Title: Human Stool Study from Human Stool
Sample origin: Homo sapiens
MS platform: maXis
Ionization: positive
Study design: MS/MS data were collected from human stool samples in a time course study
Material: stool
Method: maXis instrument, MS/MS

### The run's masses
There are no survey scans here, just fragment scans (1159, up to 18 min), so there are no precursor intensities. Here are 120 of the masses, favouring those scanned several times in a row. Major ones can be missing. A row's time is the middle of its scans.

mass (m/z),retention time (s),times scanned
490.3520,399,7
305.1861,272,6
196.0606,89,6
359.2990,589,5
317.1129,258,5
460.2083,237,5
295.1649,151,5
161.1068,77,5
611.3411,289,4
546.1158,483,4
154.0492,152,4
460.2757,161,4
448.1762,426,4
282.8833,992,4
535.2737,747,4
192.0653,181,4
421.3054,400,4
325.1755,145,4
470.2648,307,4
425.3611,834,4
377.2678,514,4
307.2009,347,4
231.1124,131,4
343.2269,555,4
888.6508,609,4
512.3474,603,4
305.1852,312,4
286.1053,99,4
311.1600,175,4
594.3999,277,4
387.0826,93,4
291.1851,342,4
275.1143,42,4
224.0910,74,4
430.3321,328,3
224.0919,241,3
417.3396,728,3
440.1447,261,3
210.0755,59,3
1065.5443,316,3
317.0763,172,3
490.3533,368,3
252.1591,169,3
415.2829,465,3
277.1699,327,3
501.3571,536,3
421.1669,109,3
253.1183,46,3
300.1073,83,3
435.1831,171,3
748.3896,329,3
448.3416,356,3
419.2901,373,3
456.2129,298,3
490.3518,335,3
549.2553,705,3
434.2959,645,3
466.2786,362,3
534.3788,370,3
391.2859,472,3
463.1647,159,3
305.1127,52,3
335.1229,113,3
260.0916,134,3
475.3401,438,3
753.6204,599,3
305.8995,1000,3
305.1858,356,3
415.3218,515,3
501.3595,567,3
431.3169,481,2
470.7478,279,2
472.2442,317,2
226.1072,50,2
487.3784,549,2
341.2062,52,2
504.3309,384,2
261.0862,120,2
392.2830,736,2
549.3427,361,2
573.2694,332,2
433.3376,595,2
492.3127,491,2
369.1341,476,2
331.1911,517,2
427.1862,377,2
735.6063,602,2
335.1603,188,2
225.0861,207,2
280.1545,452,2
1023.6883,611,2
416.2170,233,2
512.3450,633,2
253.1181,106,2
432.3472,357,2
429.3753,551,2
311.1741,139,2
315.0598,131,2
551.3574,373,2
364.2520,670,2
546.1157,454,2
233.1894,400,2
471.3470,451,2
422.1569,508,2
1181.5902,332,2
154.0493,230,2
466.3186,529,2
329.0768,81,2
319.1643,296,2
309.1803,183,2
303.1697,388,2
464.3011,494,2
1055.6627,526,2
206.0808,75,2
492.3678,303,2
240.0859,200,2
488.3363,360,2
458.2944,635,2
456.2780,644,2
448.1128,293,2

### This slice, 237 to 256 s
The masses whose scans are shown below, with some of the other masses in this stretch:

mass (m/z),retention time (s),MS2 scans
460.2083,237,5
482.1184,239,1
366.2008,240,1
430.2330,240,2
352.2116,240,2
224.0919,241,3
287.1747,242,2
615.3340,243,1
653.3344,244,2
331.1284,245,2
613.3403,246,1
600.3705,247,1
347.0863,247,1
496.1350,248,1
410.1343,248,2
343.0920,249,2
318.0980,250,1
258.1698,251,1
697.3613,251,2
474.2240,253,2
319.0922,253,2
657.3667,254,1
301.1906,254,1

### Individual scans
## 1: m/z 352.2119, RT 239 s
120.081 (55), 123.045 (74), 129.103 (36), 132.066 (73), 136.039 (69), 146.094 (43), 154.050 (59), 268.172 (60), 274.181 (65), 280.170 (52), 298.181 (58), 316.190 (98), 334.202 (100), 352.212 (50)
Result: Ion C19H30NO5+, likely [M+H]+ of C19H29NO5; structure open. Confidence 0.88.
Assigned peaks: 120.081 C8H10N+; 123.045 C7H7O2+; 132.066 C5H10NO3+; 136.039 C7H6NO2+; 154.050 C7H8NO3+ loss of C12H22O2; 274.181 C17H24NO2+ loss of C2H6O3; 280.170 C19H22NO+; 298.181 C19H24NO2+ loss of 3 H2O; 316.190 C19H26NO3+ loss of 2 H2O; 334.202 C19H28NO4+ loss of H2O; 352.212 precursor

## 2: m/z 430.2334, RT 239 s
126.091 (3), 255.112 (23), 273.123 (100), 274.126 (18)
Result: Ion C23H32N3O5+, likely [M+H]+ of C23H31N3O5; structure open. Confidence 0.71.
Assigned peaks: 255.112 C15H15N2O2+ loss of C8H17NO3; 273.123 C15H17N2O3+ loss of C8H15NO2

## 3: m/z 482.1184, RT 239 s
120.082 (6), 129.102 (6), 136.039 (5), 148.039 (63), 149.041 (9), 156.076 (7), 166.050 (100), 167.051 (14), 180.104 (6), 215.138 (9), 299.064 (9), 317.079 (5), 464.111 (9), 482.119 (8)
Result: Fragments with one fitting formula: 120.082 C8H10N+. Formula candidates: C21H19F3N3O7+, score 0.18. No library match.

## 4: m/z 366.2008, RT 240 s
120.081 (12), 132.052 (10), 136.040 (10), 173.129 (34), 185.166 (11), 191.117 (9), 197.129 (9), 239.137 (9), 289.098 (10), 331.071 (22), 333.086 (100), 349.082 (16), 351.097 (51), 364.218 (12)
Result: Best ion formula, uncertain: C18H28N3O5+. A better scan would help confirm this. Some main peaks are unassigned, so the spectrum may be mixed.

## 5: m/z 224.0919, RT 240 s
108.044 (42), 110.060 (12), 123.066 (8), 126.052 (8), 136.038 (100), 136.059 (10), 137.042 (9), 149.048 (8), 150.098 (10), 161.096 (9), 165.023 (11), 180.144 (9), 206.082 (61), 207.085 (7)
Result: Ion C11H14NO4+, likely [M+H]+ of C11H13NO4; structure open. Confidence 0.80.
Assigned peaks: 108.044 C6H6NO+ loss of C5H8O3; 110.060 C6H8NO+ loss of C5H6O3; 136.038 C7H6NO2+ loss of C4H8O2; 206.082 C11H12NO3+ loss of H2O

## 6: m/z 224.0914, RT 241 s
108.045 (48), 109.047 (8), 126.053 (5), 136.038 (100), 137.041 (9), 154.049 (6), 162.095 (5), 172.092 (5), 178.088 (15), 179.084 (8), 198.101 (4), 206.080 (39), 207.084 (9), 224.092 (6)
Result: Ion C11H14NO4+, likely [M+H]+ of C11H13NO4; structure open. A better scan would help confirm this. Confidence 0.74.
Assigned peaks: 108.045 C6H6NO+ loss of C5H8O3; 136.038 C7H6NO2+ loss of C4H8O2; 154.049 C7H8NO3+ loss of C4H6O; 206.080 C11H12NO3+ loss of H2O; 224.092 precursor

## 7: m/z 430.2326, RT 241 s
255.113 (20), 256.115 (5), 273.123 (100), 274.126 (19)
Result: Ion C23H32N3O5+, likely [M+H]+ of C23H31N3O5; structure open. Confidence 0.71.
Assigned peaks: 255.113 C15H15N2O2+ loss of C8H17NO3; 273.123 C15H17N2O3+ loss of C8H15NO2

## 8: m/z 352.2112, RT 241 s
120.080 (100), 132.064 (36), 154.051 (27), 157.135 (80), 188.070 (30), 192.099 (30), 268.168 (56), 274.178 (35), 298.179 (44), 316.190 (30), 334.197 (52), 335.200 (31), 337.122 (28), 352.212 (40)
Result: Best ion formula, uncertain: C19H30NO5+. Confidence 0.84.
Assigned peaks: 120.080 C8H10N+; 154.051 C7H8NO3+ loss of C12H22O2; 188.070 C11H10NO2+; 268.168 C18H22NO+; 298.179 C19H24NO2+ loss of 3 H2O; 316.190 C19H26NO3+ loss of 2 H2O; 352.212 precursor

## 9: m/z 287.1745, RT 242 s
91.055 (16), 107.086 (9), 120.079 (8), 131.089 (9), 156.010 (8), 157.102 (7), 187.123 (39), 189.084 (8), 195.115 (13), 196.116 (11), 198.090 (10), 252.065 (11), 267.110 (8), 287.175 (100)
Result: Fragments with one fitting formula: 107.086 C8H11+, 91.055 C7H7+. Possible markers: 91.055 (benzyl or tropylium). Formula: undetermined. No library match.

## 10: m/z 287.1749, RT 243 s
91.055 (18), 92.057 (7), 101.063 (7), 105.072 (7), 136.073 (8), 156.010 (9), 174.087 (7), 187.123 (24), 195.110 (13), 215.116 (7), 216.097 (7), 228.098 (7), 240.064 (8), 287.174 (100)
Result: Fragments with one fitting formula: 91.055 C7H7+. Possible markers: 91.055 (benzyl or tropylium). Formula: undetermined. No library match.

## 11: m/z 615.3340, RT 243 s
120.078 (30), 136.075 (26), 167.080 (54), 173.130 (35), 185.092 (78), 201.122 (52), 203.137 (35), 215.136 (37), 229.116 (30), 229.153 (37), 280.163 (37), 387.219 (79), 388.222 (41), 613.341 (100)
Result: Ion C27H47N6O10+, likely [M+H]+ of C27H46N6O10; structure open. A better scan would help confirm this. Confidence 0.90.
Assigned peaks: 136.075 C8H10NO+; 185.092 C8H13N2O3+; 388.222 C21H30N3O4+

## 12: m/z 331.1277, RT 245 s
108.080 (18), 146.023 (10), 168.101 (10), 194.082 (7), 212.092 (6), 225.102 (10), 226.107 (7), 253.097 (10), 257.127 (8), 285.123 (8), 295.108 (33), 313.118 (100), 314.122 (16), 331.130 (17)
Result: Ion C17H19N2O5+, likely [M+H]+ of C17H18N2O5; structure open. Confidence 0.94.
Assigned peaks: 108.080 C7H10N+; 168.101 C9H14NO2+ loss of C8H5NO3; 194.082 C10H12NO3+ loss of C7H7NO2; 212.092 C10H14NO4+ loss of C7H5NO; 225.102 C14H13N2O+ loss of C3H6O4; 226.107 C11H16NO4+ loss of C6H3NO; 253.097 C15H13N2O2+ loss of C2H6O3; 257.127 C15H17N2O2+ loss of C2H2O3; 285.123 C16H17N2O3+ loss of CH2O2; 295.108 C17H15N2O3+ loss of 2 H2O; 313.118 C17H17N2O4+ loss of H2O; 331.130 precursor

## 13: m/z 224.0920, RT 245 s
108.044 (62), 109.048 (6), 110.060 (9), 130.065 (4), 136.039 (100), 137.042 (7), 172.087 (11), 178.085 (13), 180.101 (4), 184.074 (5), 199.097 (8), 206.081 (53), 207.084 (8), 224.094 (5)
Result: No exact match. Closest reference: N-Acetyl Mesalazine, CC(=O)Nc1ccc(O)c(C(=O)O)c1 ([M+H]+ 196.0604), shifted by +28.0313 (+C2H4). Likely C11H13NO4, observed as [M+H]+. Treat the relationship as a lead only.
Assigned peaks: 108.044 C6H6NO+ loss of C5H8O3; 136.039 C7H6NO2+ loss of C4H8O2; 178.085 C10H12NO2+ loss of CH2O2; 180.101 C10H14NO2+ loss of CO2; 206.081 C11H12NO3+ loss of H2O; 224.094 precursor

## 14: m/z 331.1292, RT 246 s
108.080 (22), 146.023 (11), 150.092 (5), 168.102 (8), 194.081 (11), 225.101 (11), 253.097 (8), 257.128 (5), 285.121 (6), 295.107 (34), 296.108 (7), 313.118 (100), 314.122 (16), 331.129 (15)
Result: Ion C17H19N2O5+, likely [M+H]+ of C17H18N2O5; structure open. Confidence 0.95.
Assigned peaks: 108.080 C7H10N+; 150.092 C9H12NO+ loss of C8H7NO4; 168.102 C9H14NO2+ loss of C8H5NO3; 194.081 C10H12NO3+ loss of C7H7NO2; 225.101 C14H13N2O+ loss of C3H6O4; 253.097 C15H13N2O2+ loss of C2H6O3; 257.128 C15H17N2O2+ loss of C2H2O3; 285.121 C16H17N2O3+ loss of CH2O2; 295.107 C17H15N2O3+ loss of 2 H2O; 313.118 C17H17N2O4+ loss of H2O; 331.129 precursor

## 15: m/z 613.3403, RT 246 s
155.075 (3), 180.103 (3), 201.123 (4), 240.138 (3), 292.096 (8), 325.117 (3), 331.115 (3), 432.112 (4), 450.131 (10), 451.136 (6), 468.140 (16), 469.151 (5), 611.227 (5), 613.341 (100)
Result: The ion is C26H54NaO14+. This ion alone may not settle the call.

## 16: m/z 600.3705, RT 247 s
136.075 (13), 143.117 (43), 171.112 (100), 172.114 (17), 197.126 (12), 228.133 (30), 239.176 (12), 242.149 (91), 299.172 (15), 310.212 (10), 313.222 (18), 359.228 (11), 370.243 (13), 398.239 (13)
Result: Ion C27H50N7O8+, likely [M+H]+ of C27H49N7O8; structure open. Confidence 0.89.
Assigned peaks: 136.075 C8H10NO+; 143.117 C7H15N2O+; 171.112 C8H15N2O2+; 197.126 C5H17N4O4+; 228.133 C10H18N3O3+; 239.176 C13H23N2O2+; 242.149 C11H20N3O3+; 310.212 C16H28N3O3+; 313.222 C15H29N4O3+; 359.228 C16H31N4O5+; 398.239 C18H32N5O5+

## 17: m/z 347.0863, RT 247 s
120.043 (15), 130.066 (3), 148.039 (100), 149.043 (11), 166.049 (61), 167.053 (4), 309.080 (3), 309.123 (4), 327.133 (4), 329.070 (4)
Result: Ion C16H15N2O7+, likely [M+H]+ of C16H14N2O7; structure open. Confidence 0.95.
Assigned peaks: 120.043 C7H6NO+; 148.039 C8H6NO2+ loss of C8H9NO5; 166.049 C8H8NO3+ loss of C8H7NO4

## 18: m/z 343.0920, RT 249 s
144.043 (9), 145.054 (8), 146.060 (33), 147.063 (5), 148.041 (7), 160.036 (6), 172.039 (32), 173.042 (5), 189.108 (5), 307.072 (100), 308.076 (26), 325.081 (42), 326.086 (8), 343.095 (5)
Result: Ion C17H15N2O6+, likely [M+H]+ of C17H14N2O6; structure open. Confidence 0.90.
Assigned peaks: 146.060 C9H8NO+ loss of C8H7NO5; 172.039 C10H6NO2+ loss of C7H9NO4; 307.072 C17H11N2O4+ loss of 2 H2O; 325.081 C17H13N2O5+ loss of H2O; 343.095 precursor

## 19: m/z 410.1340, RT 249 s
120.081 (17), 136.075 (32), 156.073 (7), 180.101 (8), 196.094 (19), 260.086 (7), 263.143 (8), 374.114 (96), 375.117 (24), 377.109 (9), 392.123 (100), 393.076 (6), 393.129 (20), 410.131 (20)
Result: Neutral losses: H2O to 392.123, 2 H2O to 374.114. Fragments with one fitting formula: 120.081 C8H10N+. Possible markers: 120.081 (phenylalanine immonium). Formula: undetermined. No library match.

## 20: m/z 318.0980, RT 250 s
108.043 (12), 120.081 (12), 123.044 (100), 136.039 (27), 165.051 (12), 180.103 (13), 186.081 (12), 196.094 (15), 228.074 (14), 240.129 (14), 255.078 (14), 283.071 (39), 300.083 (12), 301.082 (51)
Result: Ion C16H16NO6+, likely [M+H]+ of C16H15NO6; structure open. Some main peaks are unassigned, so the spectrum may be mixed.

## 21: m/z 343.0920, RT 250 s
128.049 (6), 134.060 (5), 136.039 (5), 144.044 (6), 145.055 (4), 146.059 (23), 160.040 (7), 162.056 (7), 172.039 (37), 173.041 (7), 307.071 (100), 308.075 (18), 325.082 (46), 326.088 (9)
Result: Ion C17H15N2O6+, likely [M+H]+ of C17H14N2O6; structure open. Confidence 0.91.
Assigned peaks: 128.049 C9H6N+; 134.060 C8H8NO+; 136.039 C7H6NO2+; 144.044 C9H6NO+ loss of C8H9NO5; 146.059 C9H8NO+ loss of C8H7NO5; 160.040 C9H6NO2+ loss of C8H9NO4; 162.056 C9H8NO2+ loss of C8H7NO4; 172.039 C10H6NO2+ loss of C7H9NO4; 307.071 C17H11N2O4+ loss of 2 H2O; 325.082 C17H13N2O5+ loss of H2O

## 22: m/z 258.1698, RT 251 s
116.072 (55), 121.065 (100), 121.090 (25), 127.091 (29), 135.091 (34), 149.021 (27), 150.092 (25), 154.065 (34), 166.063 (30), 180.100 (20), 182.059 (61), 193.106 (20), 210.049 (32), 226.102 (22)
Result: The ion is C13H24NO4+. Some main peaks are unassigned, so the spectrum may be mixed.

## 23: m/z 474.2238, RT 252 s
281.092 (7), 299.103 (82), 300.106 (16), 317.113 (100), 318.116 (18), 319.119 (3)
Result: The ion is C24H32N3O7+. Confidence 0.96.
Assigned peaks: 281.092 C16H13N2O3+ loss of C8H19NO4; 299.103 C16H15N2O4+ loss of C8H17NO3; 317.113 C16H17N2O5+ loss of C8H15NO2

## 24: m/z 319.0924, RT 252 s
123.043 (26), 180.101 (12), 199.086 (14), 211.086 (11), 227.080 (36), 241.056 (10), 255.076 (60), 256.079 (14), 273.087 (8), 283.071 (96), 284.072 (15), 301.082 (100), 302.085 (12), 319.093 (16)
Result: Ion C15H15N2O6+, likely [M+H]+ of C15H14N2O6; structure open. Confidence 0.95.
Assigned peaks: 123.043 C7H7O2+ loss of C8H8N2O4; 199.086 C12H11N2O+ loss of C3H4O5; 211.086 C13H11N2O+ loss of C2H4O5; 227.080 C13H11N2O2+ loss of C2H4O4; 255.076 C14H11N2O3+ loss of CH2O2 + H2O; 273.087 C14H13N2O4+ loss of CH2O2; 283.071 C15H11N2O4+ loss of 2 H2O; 301.082 C15H13N2O5+ loss of H2O; 319.093 precursor

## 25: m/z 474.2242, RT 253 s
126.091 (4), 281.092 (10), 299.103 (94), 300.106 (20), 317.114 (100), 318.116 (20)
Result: The ion is C24H32N3O7+. Confidence 0.96.
Assigned peaks: 281.092 C16H13N2O3+ loss of C8H19NO4; 299.103 C16H15N2O4+ loss of C8H17NO3; 317.114 C16H17N2O5+ loss of C8H15NO2

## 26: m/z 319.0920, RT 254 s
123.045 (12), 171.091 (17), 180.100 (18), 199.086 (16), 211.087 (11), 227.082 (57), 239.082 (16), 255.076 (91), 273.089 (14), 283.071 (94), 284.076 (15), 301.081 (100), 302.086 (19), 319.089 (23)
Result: Ion C15H15N2O6+, likely [M+H]+ of C15H14N2O6; structure open. Confidence 0.94.
Assigned peaks: 171.091 C11H11N2+ loss of C4H4O6; 199.086 C12H11N2O+ loss of C3H4O5; 211.087 C13H11N2O+ loss of C2H4O5; 227.082 C13H11N2O2+ loss of C2H4O4; 239.082 C14H11N2O2+ loss of CH4O4; 255.076 C14H11N2O3+ loss of CH2O2 + H2O; 273.089 C14H13N2O4+ loss of CH2O2; 283.071 C15H11N2O4+ loss of 2 H2O; 301.081 C15H13N2O5+ loss of H2O; 319.089 precursor

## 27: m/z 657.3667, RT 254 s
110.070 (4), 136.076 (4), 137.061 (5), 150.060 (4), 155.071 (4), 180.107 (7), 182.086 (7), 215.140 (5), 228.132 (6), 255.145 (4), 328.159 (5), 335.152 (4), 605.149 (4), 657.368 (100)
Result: The ion is C28H58NaO15+. This ion alone may not settle the call.

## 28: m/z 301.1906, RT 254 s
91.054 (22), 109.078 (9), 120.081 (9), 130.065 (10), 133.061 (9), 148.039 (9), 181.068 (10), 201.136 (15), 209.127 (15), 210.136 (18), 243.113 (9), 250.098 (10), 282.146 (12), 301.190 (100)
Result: Fragments with one fitting formula: 130.065 C9H8N+, 120.081 C8H10N+, 91.054 C7H7+. Possible markers: 130.065 (indole methylene), 120.081 (phenylalanine immonium), 91.054 (benzyl or tropylium). Formula: undetermined. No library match.

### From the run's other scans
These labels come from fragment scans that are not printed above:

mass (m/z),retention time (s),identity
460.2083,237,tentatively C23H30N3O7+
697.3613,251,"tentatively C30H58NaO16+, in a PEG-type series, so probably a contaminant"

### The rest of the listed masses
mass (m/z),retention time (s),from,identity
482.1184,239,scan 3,no label
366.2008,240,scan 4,tentatively C18H28N3O5+ (the spectrum may be mixed)
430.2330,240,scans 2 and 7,probably C23H31N3O5 [M+H]+
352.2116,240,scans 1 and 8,probably C19H29NO5 [M+H]+
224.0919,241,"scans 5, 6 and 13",probably C11H13NO4 [M+H]+
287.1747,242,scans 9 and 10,no label
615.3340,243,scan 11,probably C27H46N6O10 [M+H]+
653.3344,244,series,"likely an ethoxylated polymer, in a series 44.026 Da apart in neutral mass"
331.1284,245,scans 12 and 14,probably C17H18N2O5 [M+H]+
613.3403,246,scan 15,probably C26H54NaO14+
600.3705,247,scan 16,probably C27H49N7O8 [M+H]+
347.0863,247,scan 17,probably C16H14N2O7 [M+H]+
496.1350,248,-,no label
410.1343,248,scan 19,no label
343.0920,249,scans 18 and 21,probably C17H14N2O6 [M+H]+
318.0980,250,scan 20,probably C16H15NO6 [M+H]+ (the spectrum may be mixed)
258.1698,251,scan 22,probably C13H24NO4+ (the spectrum may be mixed)
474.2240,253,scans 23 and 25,C24H32N3O7+
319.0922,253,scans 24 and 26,probably C15H14N2O6 [M+H]+
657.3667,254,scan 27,probably C28H58NaO15+
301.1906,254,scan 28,no label